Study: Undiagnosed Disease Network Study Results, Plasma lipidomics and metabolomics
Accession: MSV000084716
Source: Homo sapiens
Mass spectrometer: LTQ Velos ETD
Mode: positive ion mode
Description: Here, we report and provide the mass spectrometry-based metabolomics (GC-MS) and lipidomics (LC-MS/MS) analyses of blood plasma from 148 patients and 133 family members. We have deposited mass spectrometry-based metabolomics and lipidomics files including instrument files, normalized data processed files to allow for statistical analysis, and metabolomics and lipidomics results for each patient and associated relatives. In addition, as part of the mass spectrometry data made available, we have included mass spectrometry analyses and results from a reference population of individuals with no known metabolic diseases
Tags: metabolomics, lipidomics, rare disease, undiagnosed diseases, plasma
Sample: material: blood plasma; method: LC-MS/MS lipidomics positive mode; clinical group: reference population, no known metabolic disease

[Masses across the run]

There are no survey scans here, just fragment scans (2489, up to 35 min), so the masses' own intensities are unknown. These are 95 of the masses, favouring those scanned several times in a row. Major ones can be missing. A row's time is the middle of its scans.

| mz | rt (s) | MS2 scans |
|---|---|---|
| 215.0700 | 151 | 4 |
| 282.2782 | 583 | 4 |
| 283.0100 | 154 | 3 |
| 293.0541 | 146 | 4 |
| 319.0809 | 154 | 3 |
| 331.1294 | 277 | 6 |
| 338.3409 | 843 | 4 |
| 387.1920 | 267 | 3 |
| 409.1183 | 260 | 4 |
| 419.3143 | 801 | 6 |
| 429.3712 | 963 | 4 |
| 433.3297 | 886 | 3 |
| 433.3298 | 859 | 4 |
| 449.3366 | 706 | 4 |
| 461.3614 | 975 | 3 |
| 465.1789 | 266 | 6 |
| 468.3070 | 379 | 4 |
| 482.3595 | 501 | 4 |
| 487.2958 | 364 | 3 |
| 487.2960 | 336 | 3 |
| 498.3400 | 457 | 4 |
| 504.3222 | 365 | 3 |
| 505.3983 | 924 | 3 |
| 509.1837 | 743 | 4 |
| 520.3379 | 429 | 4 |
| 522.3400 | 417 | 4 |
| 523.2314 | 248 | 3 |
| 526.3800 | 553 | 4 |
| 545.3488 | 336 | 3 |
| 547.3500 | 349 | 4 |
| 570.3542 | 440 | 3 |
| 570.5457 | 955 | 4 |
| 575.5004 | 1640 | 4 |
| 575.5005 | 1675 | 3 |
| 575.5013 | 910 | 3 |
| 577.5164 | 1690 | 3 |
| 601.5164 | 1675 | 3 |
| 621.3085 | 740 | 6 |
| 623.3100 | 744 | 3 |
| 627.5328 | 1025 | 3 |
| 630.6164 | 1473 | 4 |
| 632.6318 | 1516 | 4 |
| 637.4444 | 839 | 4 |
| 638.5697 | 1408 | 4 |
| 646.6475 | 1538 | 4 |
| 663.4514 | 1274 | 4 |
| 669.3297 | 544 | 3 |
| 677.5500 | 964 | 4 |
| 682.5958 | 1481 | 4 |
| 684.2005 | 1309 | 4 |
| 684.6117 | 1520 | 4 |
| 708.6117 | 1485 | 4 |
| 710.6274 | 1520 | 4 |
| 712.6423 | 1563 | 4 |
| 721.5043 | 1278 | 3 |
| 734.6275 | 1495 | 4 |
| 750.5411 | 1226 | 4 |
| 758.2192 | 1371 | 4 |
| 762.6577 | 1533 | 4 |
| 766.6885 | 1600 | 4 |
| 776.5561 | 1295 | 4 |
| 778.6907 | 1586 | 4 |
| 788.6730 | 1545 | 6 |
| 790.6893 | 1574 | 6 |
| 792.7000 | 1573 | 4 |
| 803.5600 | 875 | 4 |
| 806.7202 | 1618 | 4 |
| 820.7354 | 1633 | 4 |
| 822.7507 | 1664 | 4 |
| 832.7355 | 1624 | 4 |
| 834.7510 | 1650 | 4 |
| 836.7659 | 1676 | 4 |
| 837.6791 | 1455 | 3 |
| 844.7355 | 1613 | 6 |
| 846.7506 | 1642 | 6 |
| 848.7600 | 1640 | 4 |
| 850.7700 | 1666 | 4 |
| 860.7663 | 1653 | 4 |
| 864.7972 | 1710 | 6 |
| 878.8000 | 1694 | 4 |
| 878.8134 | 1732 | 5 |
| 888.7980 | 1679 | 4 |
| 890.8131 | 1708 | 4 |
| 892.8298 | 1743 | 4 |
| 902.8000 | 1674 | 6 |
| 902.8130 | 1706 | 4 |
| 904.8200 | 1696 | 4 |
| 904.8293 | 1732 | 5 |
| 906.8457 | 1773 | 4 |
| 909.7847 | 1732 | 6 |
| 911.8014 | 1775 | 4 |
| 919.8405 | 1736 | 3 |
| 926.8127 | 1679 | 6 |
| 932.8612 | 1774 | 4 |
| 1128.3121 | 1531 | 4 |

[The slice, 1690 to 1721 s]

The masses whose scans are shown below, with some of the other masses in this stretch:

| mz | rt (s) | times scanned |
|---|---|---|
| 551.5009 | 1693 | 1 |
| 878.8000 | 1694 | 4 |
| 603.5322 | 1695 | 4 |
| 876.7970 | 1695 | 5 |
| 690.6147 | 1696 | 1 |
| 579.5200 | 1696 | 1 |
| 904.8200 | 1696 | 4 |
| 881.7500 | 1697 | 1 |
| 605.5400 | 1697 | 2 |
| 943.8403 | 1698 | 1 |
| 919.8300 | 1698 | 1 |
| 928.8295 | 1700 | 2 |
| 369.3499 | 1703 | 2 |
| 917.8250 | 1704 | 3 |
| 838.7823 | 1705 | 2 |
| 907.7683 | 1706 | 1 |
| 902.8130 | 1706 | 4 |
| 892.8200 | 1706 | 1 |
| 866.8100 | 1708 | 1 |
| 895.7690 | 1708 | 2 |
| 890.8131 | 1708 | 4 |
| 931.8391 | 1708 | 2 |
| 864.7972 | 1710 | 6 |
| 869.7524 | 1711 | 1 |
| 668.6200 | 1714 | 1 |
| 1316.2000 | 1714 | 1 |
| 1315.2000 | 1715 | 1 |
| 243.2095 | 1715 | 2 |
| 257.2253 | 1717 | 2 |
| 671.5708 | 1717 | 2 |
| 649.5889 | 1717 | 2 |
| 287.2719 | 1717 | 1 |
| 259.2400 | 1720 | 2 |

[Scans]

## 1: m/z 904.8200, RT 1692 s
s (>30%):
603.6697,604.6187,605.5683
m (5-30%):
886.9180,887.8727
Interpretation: Ion formula C57H108NO6+; adduct and structure open. What was isolated is the M+2 isotope of that ion.

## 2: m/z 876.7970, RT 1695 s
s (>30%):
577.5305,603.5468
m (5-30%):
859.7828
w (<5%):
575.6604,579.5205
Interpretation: Ion formula C55H106NO6+; adduct and structure open. A better scan would help confirm this.

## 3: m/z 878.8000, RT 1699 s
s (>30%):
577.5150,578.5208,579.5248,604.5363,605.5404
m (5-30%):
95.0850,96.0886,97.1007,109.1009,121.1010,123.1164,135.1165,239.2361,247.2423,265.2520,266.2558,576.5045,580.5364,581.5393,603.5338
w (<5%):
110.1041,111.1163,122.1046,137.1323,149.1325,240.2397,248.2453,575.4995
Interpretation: By mass alone: 135.1165 C10H15+, 123.1164 C9H15+, 121.1010 C9H13+, 109.1009 C8H13+, 97.1007 C7H13+, 95.0850 C7H11+.

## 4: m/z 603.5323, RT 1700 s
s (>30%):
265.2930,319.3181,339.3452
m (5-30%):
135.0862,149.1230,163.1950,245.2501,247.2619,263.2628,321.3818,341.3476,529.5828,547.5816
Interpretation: Ion formula C39H71O4+; adduct and structure open. A better scan would help confirm this.

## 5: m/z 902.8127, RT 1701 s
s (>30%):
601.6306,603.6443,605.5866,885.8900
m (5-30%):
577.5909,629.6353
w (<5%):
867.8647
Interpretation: C57H108NO6+; most likely C57H104O6 as [M+NH4]+. No structure assigned. Likely class: Glycerolipids. A better scan would help confirm this.
Peaks:
605.5866 C40H77O3+
603.6443 C42H83O+
577.5909 C39H77O2+

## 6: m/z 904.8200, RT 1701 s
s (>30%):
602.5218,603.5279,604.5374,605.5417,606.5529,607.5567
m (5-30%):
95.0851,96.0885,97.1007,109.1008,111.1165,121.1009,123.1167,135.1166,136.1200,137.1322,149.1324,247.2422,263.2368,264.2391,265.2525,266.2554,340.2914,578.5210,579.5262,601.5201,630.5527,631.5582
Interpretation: Ion formula C57H108NO6+; adduct and structure open. What was isolated is the M+2 isotope of that ion.

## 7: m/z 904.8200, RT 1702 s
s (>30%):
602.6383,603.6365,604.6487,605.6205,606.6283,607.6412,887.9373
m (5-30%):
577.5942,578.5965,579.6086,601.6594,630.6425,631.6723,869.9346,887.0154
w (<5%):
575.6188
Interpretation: Ion formula C57H108NO6+; adduct and structure open. What was isolated is the M+2 isotope of that ion.

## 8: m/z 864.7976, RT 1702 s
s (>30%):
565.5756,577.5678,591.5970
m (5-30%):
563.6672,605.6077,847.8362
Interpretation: Ion formula C54H106NO6+; adduct and structure open. A better scan would help confirm this.

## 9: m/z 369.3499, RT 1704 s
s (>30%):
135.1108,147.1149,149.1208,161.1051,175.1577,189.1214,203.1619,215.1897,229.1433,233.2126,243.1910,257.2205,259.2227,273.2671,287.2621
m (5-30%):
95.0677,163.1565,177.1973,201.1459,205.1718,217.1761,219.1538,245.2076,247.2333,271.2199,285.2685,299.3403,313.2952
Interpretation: Ion formula probably C27H45+. A better scan would help confirm this. Much of the strong signal is not assigned to this ion.

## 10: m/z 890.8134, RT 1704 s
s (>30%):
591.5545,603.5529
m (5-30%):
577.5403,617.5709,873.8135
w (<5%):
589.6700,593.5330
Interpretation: Ion formula probably C56H108NO6+.

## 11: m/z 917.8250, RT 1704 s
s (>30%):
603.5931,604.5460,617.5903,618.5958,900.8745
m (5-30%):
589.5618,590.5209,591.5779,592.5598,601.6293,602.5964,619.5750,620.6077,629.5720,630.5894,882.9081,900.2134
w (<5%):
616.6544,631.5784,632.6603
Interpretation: Ion formula probably C57H109N2O6+. Another ion of the same compound would help confirm this.

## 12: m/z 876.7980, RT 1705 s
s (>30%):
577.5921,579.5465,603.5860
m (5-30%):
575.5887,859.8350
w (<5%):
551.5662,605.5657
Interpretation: Ion formula C55H106NO6+; adduct and structure open. A better scan would help confirm this.

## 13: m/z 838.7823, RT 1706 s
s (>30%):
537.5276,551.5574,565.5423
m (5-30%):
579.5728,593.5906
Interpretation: Ion formula C52H104NO6+; adduct and structure open.

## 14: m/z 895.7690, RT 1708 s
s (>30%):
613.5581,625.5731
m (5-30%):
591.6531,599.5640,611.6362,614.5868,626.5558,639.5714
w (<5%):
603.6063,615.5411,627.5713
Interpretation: Ion formula C56H104NaO6+; adduct and structure open. A better scan would help confirm this.

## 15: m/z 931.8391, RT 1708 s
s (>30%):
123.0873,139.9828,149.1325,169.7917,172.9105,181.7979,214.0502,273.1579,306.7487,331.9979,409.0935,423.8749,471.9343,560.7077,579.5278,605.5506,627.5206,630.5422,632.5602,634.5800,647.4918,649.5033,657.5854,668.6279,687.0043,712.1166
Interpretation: Ion formula probably C58H111N2O6+. Another ion of the same compound would help confirm this.

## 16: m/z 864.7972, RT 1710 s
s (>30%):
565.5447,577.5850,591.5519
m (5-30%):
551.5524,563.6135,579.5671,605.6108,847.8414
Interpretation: Ion formula C54H106NO6+; adduct and structure open. A better scan would help confirm this.

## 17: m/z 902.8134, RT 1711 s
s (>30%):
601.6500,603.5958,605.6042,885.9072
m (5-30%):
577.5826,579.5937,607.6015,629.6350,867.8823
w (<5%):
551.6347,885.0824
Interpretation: Ion formula probably C57H108NO6+. A better scan would help confirm this.
Peaks:
607.6015 C40H79O3+

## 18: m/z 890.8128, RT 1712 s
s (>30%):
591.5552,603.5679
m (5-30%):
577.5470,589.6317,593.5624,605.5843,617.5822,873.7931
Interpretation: Ion formula probably C56H108NO6+.
Peaks:
605.5843 C40H77O3+
603.5679 C40H75O3+

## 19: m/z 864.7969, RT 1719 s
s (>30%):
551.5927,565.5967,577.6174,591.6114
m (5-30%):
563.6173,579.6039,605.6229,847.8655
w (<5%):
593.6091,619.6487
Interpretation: Ion formula C54H106NO6+; adduct and structure open. A better scan would help confirm this.

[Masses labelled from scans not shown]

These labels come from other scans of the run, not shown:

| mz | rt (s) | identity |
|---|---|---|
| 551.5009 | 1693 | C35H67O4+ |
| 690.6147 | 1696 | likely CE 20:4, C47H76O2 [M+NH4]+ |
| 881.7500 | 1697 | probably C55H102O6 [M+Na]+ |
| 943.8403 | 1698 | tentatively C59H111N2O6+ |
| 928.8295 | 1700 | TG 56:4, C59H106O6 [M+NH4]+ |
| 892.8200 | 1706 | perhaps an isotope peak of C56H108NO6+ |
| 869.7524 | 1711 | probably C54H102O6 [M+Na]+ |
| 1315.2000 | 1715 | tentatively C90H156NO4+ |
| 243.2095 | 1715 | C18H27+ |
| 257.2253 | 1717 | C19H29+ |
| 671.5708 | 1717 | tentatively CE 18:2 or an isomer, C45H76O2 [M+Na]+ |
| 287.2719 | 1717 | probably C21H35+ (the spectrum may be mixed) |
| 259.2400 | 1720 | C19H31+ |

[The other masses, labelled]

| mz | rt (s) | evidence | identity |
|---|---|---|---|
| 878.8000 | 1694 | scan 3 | unassigned |
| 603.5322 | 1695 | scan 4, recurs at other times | probably C39H71O4+ (perhaps background, or a peak's tail) |
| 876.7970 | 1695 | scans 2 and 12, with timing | probably [M+NH4]+ of the molecule that gives 881.7500 (C55H102O6) |
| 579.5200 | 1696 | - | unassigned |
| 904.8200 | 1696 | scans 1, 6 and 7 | perhaps an isotope peak of C57H108NO6+ |
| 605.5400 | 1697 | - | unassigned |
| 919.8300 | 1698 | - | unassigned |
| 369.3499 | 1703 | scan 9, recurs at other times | tentatively C27H45+ (the spectrum may be mixed) (perhaps background, or a peak's tail) |
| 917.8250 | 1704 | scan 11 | tentatively C57H109N2O6+ |
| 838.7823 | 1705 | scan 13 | C52H104NO6+ |
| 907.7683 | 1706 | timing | probably [M+Na]+ of the molecule that gives 902.8130 (C57H104O6) |
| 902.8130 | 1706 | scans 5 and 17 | probably C57H104O6 [M+NH4]+ |
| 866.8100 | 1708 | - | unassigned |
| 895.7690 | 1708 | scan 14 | probably C56H104NaO6+ |
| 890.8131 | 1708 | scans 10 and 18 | tentatively C56H108NO6+ |
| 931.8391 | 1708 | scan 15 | tentatively C58H111N2O6+ |
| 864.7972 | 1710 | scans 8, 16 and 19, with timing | probably [M+NH4]+ of the molecule that gives 869.7524 (C54H102O6) |
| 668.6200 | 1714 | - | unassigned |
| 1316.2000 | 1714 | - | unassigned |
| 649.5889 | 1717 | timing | probably [M+H]+ of the molecule that gives 671.5708 (tentatively CE 18:2 or an isomer) |

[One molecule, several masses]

- At 1697 s, 2 masses probably come from one molecule, C55H102O6: 881.7500 [M+Na]+ and 876.7970 [M+NH4]+.
- At 1706 s, 2 masses probably come from one molecule, C57H104O6: 902.8130 [M+NH4]+ and 907.7683 [M+Na]+.
- At 1711 s, 2 masses probably come from one molecule, C54H102O6: 869.7524 [M+Na]+ and 864.7972 [M+NH4]+.
- At 1717 s, 2 masses probably come from one molecule, tentatively CE 18:2 or an isomer (C45H76O2): 671.5708 [M+Na]+ and 649.5889 [M+H]+.